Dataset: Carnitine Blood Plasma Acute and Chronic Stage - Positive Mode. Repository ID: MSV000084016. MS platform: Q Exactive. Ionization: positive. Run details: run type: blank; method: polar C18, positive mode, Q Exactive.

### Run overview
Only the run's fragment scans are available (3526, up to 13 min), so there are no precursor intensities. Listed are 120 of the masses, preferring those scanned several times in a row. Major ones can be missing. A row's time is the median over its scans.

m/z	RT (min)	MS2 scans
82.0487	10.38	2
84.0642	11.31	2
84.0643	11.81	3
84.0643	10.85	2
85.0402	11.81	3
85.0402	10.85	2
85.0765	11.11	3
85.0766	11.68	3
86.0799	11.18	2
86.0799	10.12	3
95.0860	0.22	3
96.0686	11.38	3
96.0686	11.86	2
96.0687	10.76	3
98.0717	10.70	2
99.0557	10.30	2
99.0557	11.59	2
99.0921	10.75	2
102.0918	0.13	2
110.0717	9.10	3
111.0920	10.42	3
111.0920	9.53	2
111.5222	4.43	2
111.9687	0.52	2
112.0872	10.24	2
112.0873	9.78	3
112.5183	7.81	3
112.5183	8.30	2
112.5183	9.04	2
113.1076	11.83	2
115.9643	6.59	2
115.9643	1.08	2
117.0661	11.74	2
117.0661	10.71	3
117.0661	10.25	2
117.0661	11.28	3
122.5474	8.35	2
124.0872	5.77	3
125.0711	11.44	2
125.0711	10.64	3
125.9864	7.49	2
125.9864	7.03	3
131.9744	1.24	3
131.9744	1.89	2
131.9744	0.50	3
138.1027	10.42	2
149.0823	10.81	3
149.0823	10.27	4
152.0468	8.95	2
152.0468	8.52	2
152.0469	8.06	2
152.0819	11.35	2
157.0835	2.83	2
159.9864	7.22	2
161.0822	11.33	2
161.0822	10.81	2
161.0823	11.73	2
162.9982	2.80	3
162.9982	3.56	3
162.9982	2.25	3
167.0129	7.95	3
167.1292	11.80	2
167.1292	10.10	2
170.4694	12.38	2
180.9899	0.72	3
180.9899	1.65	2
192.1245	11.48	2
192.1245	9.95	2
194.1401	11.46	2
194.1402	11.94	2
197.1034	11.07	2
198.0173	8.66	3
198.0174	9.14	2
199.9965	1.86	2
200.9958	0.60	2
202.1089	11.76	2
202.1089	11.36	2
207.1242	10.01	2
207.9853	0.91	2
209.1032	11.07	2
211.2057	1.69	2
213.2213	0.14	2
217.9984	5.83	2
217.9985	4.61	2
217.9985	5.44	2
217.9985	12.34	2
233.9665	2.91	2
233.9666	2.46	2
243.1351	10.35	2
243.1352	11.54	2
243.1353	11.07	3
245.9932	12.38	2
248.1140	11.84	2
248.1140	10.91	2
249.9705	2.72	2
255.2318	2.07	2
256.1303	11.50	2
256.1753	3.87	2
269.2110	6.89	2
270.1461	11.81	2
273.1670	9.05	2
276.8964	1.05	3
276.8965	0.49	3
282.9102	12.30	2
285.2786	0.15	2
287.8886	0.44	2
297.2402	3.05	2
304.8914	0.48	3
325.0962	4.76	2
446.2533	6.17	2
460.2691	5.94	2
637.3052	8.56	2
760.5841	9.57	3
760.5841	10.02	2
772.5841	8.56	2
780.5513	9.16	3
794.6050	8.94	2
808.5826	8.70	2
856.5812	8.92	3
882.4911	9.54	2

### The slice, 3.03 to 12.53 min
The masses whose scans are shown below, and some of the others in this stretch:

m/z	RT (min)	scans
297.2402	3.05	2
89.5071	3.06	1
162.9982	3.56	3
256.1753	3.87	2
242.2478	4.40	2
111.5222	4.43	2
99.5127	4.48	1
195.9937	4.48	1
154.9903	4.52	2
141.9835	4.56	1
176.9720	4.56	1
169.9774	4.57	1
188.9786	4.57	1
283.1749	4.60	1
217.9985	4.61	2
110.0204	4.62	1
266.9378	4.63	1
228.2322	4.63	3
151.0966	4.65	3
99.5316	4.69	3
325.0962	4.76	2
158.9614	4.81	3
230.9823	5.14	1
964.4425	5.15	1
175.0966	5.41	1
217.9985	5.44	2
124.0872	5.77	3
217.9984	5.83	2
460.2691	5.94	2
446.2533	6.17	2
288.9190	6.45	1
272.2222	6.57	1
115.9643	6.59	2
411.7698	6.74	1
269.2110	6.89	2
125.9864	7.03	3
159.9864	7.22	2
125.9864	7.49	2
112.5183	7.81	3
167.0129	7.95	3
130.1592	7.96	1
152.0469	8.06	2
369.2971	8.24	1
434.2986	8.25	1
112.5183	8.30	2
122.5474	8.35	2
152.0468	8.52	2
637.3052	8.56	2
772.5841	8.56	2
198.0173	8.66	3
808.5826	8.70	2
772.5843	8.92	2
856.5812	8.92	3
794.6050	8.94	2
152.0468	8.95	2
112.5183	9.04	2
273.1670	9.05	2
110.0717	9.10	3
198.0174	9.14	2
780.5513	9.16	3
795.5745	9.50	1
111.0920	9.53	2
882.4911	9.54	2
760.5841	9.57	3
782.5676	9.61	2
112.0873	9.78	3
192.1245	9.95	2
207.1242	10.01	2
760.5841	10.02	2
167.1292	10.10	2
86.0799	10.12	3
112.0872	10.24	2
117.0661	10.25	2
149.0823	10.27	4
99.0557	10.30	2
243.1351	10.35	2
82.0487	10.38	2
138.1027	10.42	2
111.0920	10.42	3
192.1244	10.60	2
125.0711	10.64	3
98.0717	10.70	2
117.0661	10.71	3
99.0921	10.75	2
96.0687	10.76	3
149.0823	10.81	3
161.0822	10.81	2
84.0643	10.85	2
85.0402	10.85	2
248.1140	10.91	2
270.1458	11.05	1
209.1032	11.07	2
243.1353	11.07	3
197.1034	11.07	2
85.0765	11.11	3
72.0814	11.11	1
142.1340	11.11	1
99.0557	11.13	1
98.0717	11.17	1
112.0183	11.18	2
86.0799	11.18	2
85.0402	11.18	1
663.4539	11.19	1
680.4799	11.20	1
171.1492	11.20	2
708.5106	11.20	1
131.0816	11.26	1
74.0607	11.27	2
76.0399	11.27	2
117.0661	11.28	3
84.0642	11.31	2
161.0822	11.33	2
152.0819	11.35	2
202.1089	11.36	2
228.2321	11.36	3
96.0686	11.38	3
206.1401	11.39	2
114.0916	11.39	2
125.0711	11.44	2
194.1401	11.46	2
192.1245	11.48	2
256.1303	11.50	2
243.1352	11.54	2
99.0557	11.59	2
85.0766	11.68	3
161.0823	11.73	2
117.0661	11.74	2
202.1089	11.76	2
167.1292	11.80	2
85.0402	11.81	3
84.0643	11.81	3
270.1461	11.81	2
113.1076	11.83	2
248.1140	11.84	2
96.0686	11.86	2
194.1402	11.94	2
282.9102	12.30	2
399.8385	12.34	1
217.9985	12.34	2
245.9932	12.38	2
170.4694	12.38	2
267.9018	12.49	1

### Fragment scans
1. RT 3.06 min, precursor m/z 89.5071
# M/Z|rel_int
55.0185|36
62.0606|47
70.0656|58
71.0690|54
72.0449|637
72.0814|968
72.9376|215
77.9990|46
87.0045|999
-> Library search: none. Formula: undetermined.

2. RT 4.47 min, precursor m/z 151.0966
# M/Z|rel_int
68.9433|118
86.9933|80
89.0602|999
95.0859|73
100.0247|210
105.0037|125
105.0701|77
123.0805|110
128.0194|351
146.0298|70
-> Likely Triethylene glycol, OCCOCCOCCO (C6H14O4, [M+H]+). Confidence 0.78. Class: Organooxygen compounds.
Peaks:
- 89.0602 C4H9O2+ (loss of C2H6O2)
Chance of each structure for C6H14O4 [M+H]+:
- Triethylene glycol, OCCOCCOCCO, p=78%
- none of these, p=22%

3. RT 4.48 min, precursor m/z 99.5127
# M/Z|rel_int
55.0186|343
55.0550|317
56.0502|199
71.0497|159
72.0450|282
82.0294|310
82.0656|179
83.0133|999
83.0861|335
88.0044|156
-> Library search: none. Formula: undetermined.

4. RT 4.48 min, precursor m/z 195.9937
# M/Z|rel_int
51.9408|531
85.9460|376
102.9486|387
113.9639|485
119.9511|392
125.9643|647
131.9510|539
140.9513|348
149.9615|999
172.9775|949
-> Reads as inorganic or metal-containing ion. Confidence 0.80.

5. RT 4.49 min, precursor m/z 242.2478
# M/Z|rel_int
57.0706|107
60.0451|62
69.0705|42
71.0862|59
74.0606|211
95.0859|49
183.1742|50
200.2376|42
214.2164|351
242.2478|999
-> C15H32NO+; most likely C15H31NO as [M+H]+. No structure assigned. Confidence 0.88.
Peaks:
- 242.2478 C15H32NO+ (precursor)
- 214.2164 C13H28NO+ (loss of C2H4)
- 200.2376 C13H30N+ (loss of C2H2O)
- 183.1742 C12H23O+ (loss of C3H9N)
- 95.0859 C7H11+
- 74.0606 C3H8NO+
- 71.0862 C5H11+
- 69.0705 C5H9+
- 60.0451 C2H6NO+
- 57.0706 C4H9+

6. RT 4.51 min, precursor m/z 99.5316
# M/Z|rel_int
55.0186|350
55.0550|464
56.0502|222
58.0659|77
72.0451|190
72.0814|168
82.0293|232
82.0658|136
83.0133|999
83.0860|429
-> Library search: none. Formula: undetermined.

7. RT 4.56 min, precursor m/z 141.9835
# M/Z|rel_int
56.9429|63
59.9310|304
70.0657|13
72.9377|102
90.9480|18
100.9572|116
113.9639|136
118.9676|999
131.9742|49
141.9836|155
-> Reads as inorganic or metal-containing ion. Confidence 0.80.

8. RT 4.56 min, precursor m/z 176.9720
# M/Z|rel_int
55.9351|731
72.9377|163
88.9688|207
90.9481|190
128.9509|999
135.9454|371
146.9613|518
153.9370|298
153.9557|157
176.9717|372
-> Reads as inorganic or metal-containing ion. Confidence 0.80.

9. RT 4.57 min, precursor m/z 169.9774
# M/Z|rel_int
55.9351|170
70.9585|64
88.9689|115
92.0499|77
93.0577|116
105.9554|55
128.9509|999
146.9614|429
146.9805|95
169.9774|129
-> Reads as inorganic or metal-containing ion. Confidence 0.80.

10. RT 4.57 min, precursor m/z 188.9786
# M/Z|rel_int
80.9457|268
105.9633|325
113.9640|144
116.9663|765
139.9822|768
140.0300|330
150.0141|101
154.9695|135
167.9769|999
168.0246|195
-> Reads as inorganic or metal-containing ion. Confidence 0.80.

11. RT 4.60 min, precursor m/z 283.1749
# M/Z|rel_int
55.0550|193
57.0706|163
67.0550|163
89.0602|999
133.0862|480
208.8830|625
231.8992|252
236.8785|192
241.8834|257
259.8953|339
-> Likely Hexaethylene glycol, OCCOCCOCCOCCOCCOCCO or a close isomer (C12H26O7, [M+H]+). Confidence 0.87.
Peaks:
- 133.0862 C6H13O3+
- 89.0602 C4H9O2+
- 67.0550 C5H7+
- 57.0706 C4H9+
- 55.0550 C4H7+
Chance of each structure for C12H26O7 [M+H]+:
- Hexaethylene glycol, OCCOCCOCCOCCOCCOCCO, p=40%
- none of these, p=60%

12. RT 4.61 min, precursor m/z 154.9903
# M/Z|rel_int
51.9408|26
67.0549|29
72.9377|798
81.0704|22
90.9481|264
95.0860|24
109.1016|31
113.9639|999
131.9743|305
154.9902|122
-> Reads as inorganic or metal-containing ion. Confidence 0.80.

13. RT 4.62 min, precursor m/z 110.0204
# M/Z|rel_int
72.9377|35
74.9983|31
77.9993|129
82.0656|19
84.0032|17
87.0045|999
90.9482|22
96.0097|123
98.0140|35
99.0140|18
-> Reads as inorganic or metal-containing ion. This scan alone may not settle the call. Confidence 0.90.

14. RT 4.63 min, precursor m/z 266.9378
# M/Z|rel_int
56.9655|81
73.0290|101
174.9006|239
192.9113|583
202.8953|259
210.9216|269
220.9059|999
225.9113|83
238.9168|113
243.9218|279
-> Reads as inorganic or metal-containing ion. Confidence 0.80.

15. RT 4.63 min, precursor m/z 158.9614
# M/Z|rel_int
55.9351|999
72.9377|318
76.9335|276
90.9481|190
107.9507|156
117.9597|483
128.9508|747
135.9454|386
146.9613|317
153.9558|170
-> Reads as salt cluster ion. Confidence 0.80.

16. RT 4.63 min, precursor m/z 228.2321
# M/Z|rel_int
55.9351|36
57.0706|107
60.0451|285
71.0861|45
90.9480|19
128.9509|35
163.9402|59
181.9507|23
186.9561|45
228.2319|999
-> C14H30NO+; most likely C14H29NO as [M+H]+. No structure assigned. This scan alone may not settle the call. Confidence 0.89.
Peaks:
- 228.2319 C14H30NO+ (precursor)
- 71.0861 C5H11+
- 60.0451 C2H6NO+
- 57.0706 C4H9+
Chance of each structure for C14H29NO [M+H]+:
- N-dodecylacetamide, CCCCCCCCCCCCNC(C)=O, p=43%
- none of these, p=57%

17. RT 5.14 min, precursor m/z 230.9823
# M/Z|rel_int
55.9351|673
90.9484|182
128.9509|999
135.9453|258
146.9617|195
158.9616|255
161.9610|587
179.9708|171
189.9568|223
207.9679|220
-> Reads as inorganic or metal-containing ion. Confidence 0.80.

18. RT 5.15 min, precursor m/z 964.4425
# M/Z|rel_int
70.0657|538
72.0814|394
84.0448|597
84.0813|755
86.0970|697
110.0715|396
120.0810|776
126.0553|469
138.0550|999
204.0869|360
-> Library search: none. Formula: undetermined. Low-mass fragments fit 126.0553 C6H8NO2+, 120.0810 C8H10N+, 110.0715 C5H8N3+, 86.0970 C5H12N+, 84.0813 C5H10N+, 84.0448 C4H6NO+, 72.0814 C4H10N+, 70.0657 C4H8N+.

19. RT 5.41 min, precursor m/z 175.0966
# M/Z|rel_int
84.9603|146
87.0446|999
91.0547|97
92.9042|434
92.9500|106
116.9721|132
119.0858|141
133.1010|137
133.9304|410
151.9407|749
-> Ion formula probably C8H15O4+. Some main peaks are unassigned, so the spectrum may be mixed.

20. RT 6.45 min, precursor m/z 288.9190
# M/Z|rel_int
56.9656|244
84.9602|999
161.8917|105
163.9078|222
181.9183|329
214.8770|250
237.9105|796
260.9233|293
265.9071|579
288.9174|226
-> Reads as inorganic or metal-containing ion. Confidence 0.80.

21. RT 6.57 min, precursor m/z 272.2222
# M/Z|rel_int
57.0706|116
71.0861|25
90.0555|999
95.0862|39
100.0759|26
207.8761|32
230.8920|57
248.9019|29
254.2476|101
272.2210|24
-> A weak lead: FA 12:0 amide of alanine, C15H29NO3, [M+H]+. Confidence 0.89.
Peaks:
- 272.2210 C15H30NO3+ (precursor)
- 90.0555 C3H8NO2+
- 57.0706 C4H9+

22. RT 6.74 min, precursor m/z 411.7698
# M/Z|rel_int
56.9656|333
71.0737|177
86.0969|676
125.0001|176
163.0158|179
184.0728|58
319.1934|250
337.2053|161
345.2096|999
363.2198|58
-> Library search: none. Formula: undetermined. Low-mass fragments fit 86.0969 C5H12N+.

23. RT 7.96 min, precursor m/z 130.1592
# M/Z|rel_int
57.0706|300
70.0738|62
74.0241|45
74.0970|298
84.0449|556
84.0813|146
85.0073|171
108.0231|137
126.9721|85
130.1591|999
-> Composition C8H20N+; not identified further.

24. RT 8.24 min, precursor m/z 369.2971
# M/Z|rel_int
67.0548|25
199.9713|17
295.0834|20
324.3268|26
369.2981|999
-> Ion formula probably C20H42NaO4+. This ion alone may not settle the call.

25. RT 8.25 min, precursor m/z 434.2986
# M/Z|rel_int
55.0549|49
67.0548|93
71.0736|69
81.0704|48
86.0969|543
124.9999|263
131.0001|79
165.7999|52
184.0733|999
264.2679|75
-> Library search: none. Formula: undetermined. Low-mass fragments fit 86.0969 C5H12N+, 67.0548 C5H7+.

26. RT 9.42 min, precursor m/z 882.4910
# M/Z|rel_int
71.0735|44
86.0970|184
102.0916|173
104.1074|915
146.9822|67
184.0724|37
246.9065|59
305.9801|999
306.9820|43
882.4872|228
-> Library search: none. Formula: undetermined. Low-mass fragments fit 104.1074 C5H14NO+, 102.0916 C5H12NO+, 86.0970 C5H12N+.

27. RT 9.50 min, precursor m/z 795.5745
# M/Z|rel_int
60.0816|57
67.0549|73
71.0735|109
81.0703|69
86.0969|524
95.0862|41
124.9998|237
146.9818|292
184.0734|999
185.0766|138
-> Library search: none. Formula: undetermined. Low-mass fragments fit 86.0969 C5H12N+, 81.0703 C6H9+, 67.0549 C5H7+, 60.0816 C3H10N+.

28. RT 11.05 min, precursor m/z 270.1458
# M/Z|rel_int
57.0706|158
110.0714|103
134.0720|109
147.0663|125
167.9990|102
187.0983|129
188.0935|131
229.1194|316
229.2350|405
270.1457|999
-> Ion formula probably C13H16N7+. This scan alone may not settle the call. Confidence 0.66.
Peaks:
- 270.1457 C13H16N7+ (precursor)
- 229.1194 C11H13N6+ (loss of C2H3N)
- 188.0935 C9H10N5+ (loss of C4H6N2)
- 187.0983 C10H11N4+ (loss of C3H5N3)
- 147.0663 C7H7N4+
- 134.0720 C7H8N3+
- 110.0714 C5H8N3+
- 57.0706 C4H9+

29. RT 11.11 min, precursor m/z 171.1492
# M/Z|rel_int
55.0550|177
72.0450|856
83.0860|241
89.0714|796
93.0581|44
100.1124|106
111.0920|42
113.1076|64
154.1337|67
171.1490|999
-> C9H19N2O+; most likely C9H18N2O as [M+H]+. No structure assigned. Confidence 0.89.
Peaks:
- 171.1490 C9H19N2O+ (precursor)
- 113.1076 C6H13N2+ (loss of C3H6O)
- 111.0920 C6H11N2+ (loss of C3H8O)
- 100.1124 C6H14N+ (loss of C3H5NO)
- 89.0714 C3H9N2O+ (loss of C6H10)
- 83.0860 C6H11+ (loss of C3H8N2O)
- 72.0450 C3H6NO+ (loss of C6H13N)
- 55.0550 C4H7+
Chance of each structure for C9H18N2O [M+H]+:
- 3-Cyclohexyl-1,1-dimethylurea, CN(C)C(=O)NC1CCCCC1, p=28%
- none of these, p=72%

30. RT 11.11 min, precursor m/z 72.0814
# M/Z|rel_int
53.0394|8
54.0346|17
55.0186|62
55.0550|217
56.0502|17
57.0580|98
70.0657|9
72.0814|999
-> C4H10N+; most likely C4H9N as [M+H]+. No structure assigned. Confidence 0.90.
Peaks:
- 72.0814 C4H10N+ (precursor)
- 56.0502 C3H6N+ (loss of CH4)
- 55.0550 C4H7+ (loss of NH3)
Chance of each structure for C4H9N [M+H]+:
- Pyrrolidine, C1CCNC1, p=43%
- 3-Buten-1-amine, C=CCCN, p=8%
- cyclopropyl(methanidyl)azanium, [CH2-][NH2+]C1CC1, p=3%
- none of these, p=46%

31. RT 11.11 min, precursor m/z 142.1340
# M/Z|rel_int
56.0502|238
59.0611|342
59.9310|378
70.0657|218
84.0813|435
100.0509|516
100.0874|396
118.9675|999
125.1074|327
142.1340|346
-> Composition C7H16N3+; not identified further. Confidence 0.96.
Peaks:
- 142.1340 C7H16N3+ (precursor)
- 125.1074 C7H13N2+ (loss of NH3)
- 100.0874 C4H10N3+ (loss of C3H6)
- 84.0813 C5H10N+ (loss of C2H6N2)
- 70.0657 C4H8N+ (loss of C3H8N2)
- 59.0611 C2H7N2+ (loss of C5H9N)
- 56.0502 C3H6N+ (loss of C4H10N2)

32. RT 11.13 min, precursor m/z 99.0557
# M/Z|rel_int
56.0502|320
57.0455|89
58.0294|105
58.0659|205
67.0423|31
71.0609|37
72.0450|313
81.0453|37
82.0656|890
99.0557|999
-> C4H7N2O+; most likely C4H6N2O as [M+H]+. No structure assigned.

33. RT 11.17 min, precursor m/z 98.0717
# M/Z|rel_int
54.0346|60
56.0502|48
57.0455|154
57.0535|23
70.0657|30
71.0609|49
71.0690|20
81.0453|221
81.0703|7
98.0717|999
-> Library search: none. Ranked ion formulas (unconfirmed): C4H8N3+, score 0.89. The first would be C4H7N3 as [M+H]+. Assuming C4H8N3+: peaks explained: 81.0453 C4H5N2+, 71.0609 C3H7N2+, 57.0455 C2H5N2+, 56.0502 C3H6N+, 54.0346 C3H4N+. Precursor loses NH3 to 81.0453, HCN to 71.0609.

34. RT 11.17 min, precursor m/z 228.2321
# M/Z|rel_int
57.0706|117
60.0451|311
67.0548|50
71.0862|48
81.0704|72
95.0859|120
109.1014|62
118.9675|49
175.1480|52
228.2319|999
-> C14H30NO+; most likely C14H29NO as [M+H]+. No structure assigned. Confidence 0.86.
Peaks:
- 228.2319 C14H30NO+ (precursor)
- 109.1014 C8H13+
- 95.0859 C7H11+
- 81.0704 C6H9+
- 71.0862 C5H11+
- 67.0548 C5H7+
- 60.0451 C2H6NO+
- 57.0706 C4H9+
Chance of each structure for C14H29NO [M+H]+:
- Tetradecanamide, CCCCCCCCCCCCCC(N)=O, p=15%
- N-dodecylacetamide, CCCCCCCCCCCCNC(C)=O, p=7%
- none of these, p=78%

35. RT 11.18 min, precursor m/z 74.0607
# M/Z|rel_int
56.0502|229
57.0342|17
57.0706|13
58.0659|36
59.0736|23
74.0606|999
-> Ion formula probably C3H8NO+. Confidence 0.89.
Peaks:
- 74.0606 C3H8NO+ (precursor)
- 57.0342 C3H5O+ (loss of NH3)
- 56.0502 C3H6N+ (loss of H2O)
Chance of each structure for C3H7NO [M+H]+:
- 2-aminoprop-2-en-1-ol, C=C(N)CO, p=15%
- N-Methylacetamide, CNC(C)=O, p=11%
- Propanamide, CCC(N)=O, p=9%
- 3-aminoprop-2-en-1-ol, NC=CCO, p=8%
- Aminoacetone, CC(=O)CN, p=7%
- none of these, p=50%

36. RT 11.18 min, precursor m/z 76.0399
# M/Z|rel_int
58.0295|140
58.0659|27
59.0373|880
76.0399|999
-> Ion formula probably C2H6NO2+. Confidence 0.67.
Peaks:
- 76.0399 C2H6NO2+ (precursor)
- 58.0295 C2H4NO+ (loss of H2O)
Chance of each structure for C2H5NO2 [M+H]+:
- N,N-dihydroxyethenamine, C=CN(O)O, p=11%
- Glycine, NCC(=O)O, p=8%
- Nitroethane, CC[N+](=O)[O-], p=6%
- 2-hydroxyacetamide, NC(=O)CO, p=5%
- Acetohydroxamic acid, CC(=O)NO, p=4%
- none of these, p=66%

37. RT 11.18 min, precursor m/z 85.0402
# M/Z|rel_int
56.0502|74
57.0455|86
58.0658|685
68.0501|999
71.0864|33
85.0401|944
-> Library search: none. Formula: undetermined. Low-mass fragments fit 57.0455 C2H5N2+.

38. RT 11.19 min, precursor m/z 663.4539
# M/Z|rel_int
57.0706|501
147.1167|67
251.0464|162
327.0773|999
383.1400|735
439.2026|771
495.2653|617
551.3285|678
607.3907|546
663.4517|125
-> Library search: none. Formula: undetermined. Low-mass fragments fit 147.1167 C11H15+, 57.0706 C4H9+.

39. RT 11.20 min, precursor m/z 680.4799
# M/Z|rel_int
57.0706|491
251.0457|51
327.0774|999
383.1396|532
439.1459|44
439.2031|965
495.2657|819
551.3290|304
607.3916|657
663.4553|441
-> Ion formula probably C42H67NO4P+. Confidence 0.85. Class: Organic phosphoric acids and derivatives.
Peaks:
- 663.4553 C42H64O4P+ (loss of NH3)
- 607.3916 C38H56O4P+ (loss of C4H11N)
- 551.3290 C34H48O4P+
- 495.2657 C30H40O4P+
- 439.2031 C26H32O4P+
- 57.0706 C4H9+

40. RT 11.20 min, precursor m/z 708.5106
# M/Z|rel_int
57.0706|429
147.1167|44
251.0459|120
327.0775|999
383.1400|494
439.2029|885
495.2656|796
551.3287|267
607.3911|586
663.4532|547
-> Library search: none. Formula: undetermined. Precursor loses C2H7N to 663.4532. Low-mass fragments fit 57.0706 C4H9+.

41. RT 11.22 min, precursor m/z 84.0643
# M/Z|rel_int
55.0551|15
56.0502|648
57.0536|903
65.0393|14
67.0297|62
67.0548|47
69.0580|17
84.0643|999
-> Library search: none. Formula: undetermined. Precursor loses HCN to 57.0536.

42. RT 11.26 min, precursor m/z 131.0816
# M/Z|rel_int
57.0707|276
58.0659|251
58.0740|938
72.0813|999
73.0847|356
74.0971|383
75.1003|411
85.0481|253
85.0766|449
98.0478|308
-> C5H11N2O2+; most likely C5H10N2O2 as [M+H]+. No structure assigned. Confidence 0.82.
Peaks:
- 85.0766 C4H9N2+ (loss of CH2O2)
- 72.0813 C4H10N+ (loss of CHNO2)
- 58.0659 C3H8N+ (loss of C2H3NO2)
- 57.0707 C4H9+ (loss of CH2N2O2)

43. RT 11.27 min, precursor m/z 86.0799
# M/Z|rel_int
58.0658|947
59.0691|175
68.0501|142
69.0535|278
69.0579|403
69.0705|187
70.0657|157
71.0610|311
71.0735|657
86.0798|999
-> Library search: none. Formula: undetermined. Precursor loses NH3 to 69.0535.

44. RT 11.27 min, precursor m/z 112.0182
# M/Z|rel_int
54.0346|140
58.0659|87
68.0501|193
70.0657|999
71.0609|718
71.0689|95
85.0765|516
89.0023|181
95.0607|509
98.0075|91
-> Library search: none. Formula: undetermined.

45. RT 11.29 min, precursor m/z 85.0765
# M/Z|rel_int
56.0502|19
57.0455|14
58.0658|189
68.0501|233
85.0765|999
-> C4H9N2+; most likely C4H8N2 as [M+H]+. No structure assigned. Confidence 0.71.
Peaks:
- 85.0765 C4H9N2+ (precursor)
- 68.0501 C4H6N+ (loss of NH3)
- 58.0658 C3H8N+ (loss of HCN)
- 57.0455 C2H5N2+ (loss of C2H4)
- 56.0502 C3H6N+ (loss of CH3N)
Chance of each structure for C4H8N2 [M+H]+:
- 4-aminobutanenitrile, N#CCCCN, p=11%
- 2-methylpropane-1,3-diimine, CC(C=N)C=N, p=4%
- none of these, p=85%

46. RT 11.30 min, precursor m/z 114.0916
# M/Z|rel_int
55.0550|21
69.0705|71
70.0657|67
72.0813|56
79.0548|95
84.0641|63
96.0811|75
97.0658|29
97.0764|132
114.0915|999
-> Composition C6H12NO+; not identified further. Confidence 1.00.
Peaks:
- 114.0915 C6H12NO+ (precursor)
- 97.0658 C6H9O+ (loss of NH3)
- 96.0811 C6H10N+ (loss of H2O)
- 79.0548 C6H7+ (loss of H2O + NH3)
- 72.0813 C4H10N+ (loss of C2H2O)
- 70.0657 C4H8N+ (loss of C2H4O)
- 69.0705 C5H9+ (loss of CH3NO)
- 55.0550 C4H7+ (loss of C2H5NO)

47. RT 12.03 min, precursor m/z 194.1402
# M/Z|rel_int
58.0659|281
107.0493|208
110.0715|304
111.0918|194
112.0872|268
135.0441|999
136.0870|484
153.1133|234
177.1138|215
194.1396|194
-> Ion formula probably C9H16N5+. Confidence 0.83.
Peaks:
- 194.1396 C9H16N5+ (precursor)
- 153.1133 C7H13N4+ (loss of C2H3N)
- 136.0870 C7H10N3+ (loss of C2H6N2)
- 112.0872 C5H10N3+ (loss of C4H6N2)
- 111.0918 C6H11N2+ (loss of C3H5N3)
- 110.0715 C5H8N3+ (loss of C4H8N2)
- 58.0659 C3H8N+

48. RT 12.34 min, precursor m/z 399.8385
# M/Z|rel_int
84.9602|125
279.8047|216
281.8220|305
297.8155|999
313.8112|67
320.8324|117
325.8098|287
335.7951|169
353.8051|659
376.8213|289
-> Reads as inorganic or metal-containing ion. Confidence 0.65.

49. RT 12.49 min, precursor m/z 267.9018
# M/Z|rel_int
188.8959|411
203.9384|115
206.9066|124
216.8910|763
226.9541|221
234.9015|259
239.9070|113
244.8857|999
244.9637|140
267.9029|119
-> Reads as inorganic or metal-containing ion. Confidence 0.80.

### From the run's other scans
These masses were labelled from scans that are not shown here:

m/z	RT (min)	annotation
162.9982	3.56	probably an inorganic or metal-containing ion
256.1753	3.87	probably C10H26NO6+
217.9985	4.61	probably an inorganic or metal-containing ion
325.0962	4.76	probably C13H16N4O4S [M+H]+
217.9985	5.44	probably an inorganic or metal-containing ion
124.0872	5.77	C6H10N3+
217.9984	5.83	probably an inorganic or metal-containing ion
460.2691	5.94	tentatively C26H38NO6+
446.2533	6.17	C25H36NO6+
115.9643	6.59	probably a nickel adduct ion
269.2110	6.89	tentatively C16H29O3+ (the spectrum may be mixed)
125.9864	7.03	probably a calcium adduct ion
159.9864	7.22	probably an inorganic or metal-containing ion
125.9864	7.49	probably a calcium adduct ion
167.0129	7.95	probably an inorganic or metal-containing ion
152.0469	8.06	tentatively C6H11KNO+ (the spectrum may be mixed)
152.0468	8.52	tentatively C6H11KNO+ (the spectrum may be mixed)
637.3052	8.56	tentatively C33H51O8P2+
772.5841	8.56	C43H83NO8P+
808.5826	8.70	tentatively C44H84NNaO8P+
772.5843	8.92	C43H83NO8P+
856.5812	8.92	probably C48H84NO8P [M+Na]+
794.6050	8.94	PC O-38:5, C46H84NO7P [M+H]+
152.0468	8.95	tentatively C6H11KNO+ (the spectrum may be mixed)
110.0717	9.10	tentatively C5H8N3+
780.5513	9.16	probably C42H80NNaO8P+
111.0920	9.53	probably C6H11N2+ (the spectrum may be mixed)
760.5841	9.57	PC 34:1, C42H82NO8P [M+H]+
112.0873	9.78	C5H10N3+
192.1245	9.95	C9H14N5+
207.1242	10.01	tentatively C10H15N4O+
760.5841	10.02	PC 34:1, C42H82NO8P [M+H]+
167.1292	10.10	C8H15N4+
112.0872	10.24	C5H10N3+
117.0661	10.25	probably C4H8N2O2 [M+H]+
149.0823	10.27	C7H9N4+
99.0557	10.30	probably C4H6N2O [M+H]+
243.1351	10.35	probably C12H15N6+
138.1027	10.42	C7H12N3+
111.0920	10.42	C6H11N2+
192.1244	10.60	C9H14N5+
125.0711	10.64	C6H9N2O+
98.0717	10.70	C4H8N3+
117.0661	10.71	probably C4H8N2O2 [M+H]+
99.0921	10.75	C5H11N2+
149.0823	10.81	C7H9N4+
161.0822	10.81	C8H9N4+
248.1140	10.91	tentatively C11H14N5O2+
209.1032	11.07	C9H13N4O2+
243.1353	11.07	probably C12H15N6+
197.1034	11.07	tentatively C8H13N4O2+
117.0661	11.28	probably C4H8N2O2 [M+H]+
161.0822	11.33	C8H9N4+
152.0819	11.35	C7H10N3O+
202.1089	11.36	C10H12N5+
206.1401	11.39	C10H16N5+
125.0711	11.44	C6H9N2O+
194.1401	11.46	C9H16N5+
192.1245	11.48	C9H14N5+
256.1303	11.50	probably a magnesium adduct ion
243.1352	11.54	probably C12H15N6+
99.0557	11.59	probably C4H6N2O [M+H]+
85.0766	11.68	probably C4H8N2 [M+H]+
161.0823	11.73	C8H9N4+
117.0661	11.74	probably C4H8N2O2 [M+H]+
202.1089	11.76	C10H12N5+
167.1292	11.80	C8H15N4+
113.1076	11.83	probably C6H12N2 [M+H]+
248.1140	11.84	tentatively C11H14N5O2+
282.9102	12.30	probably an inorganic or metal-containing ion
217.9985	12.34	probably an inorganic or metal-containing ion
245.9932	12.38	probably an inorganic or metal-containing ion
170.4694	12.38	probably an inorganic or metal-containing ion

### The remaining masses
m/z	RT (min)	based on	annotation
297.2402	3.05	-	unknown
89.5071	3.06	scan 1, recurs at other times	unknown (perhaps background, or a peak's tail)
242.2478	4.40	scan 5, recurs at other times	probably C15H31NO [M+H]+ (perhaps background, or a peak's tail)
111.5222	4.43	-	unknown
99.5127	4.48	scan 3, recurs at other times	unknown (perhaps background, or a peak's tail)
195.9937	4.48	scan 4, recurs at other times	probably an inorganic or metal-containing ion (perhaps background, or a peak's tail)
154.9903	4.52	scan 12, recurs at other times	probably an inorganic or metal-containing ion (perhaps background, or a peak's tail)
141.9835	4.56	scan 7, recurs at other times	probably an inorganic or metal-containing ion (perhaps background, or a peak's tail)
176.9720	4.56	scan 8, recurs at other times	probably an inorganic or metal-containing ion (perhaps background, or a peak's tail)
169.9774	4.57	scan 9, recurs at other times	probably an inorganic or metal-containing ion (perhaps background, or a peak's tail)
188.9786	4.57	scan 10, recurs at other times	probably an inorganic or metal-containing ion (perhaps background, or a peak's tail)
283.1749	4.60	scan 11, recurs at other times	likely Hexaethylene glycol or an isomer, C12H26O7 [M+H]+, usually a lab contaminant (perhaps background, or a peak's tail)
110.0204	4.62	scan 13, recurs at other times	probably an inorganic or metal-containing ion (perhaps background, or a peak's tail)
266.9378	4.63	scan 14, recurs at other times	probably an inorganic or metal-containing ion (perhaps background, or a peak's tail)
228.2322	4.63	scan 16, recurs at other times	probably C14H29NO [M+H]+ (perhaps background, or a peak's tail)
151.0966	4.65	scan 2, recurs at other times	likely Triethylene glycol, C6H14O4 [M+H]+, usually a lab contaminant (perhaps background, or a peak's tail)
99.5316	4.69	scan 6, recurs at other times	unknown (perhaps background, or a peak's tail)
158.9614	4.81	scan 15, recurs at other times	probably a salt cluster ion (perhaps background, or a peak's tail)
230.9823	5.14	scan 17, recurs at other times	probably an inorganic or metal-containing ion (perhaps background, or a peak's tail)
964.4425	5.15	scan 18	unknown
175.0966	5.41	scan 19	tentatively C8H15O4+ (the spectrum may be mixed)
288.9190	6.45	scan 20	probably an inorganic or metal-containing ion
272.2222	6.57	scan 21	tentatively FA 12:0 amide of alanine, C15H29NO3 [M+H]+
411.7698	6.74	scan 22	unknown
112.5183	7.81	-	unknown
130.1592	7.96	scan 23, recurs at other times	probably C8H20N+ (perhaps background, or a peak's tail)
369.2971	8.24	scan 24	tentatively C20H42NaO4+
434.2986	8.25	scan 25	unknown
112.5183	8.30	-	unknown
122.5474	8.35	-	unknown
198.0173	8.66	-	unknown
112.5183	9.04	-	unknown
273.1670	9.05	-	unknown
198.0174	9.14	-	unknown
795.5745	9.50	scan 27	unknown
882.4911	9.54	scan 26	unknown
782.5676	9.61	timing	probably [M+Na]+ of the molecule that gives 760.5841 (PC 34:1)
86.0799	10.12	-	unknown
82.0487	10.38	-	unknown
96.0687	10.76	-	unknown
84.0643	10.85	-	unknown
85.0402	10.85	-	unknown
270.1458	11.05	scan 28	tentatively C13H16N7+
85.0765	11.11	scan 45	probably C4H8N2 [M+H]+
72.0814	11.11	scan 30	probably C4H9N [M+H]+
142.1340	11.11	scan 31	C7H16N3+
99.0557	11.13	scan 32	probably C4H6N2O [M+H]+
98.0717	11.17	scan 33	unknown
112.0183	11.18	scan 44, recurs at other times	unknown (perhaps background, or a peak's tail)
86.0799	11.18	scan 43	unknown
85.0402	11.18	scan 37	unknown
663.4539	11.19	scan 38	unknown
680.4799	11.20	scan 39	tentatively C42H67NO4P+
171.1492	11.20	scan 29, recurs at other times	probably C9H18N2O [M+H]+ (perhaps background, or a peak's tail)
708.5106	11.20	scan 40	unknown
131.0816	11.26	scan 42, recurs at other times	probably C5H10N2O2 [M+H]+ (perhaps background, or a peak's tail)
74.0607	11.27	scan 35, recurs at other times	tentatively C3H8NO+ (perhaps background, or a peak's tail)
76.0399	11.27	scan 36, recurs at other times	tentatively C2H6NO2+ (perhaps background, or a peak's tail)
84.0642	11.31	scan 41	unknown
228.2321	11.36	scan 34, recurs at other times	probably C14H29NO [M+H]+ (perhaps background, or a peak's tail)
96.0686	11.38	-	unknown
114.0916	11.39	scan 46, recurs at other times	C6H12NO+ (perhaps background, or a peak's tail)
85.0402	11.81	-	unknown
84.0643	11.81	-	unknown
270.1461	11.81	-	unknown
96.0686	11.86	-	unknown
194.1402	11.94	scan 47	tentatively C9H16N5+
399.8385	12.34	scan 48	probably an inorganic or metal-containing ion
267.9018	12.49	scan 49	probably an inorganic or metal-containing ion

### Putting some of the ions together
- At 9.57 min, 2 masses probably come from one molecule, PC 34:1 (C42H82NO8P): 760.5841 [M+H]+ and 782.5676 [M+Na]+.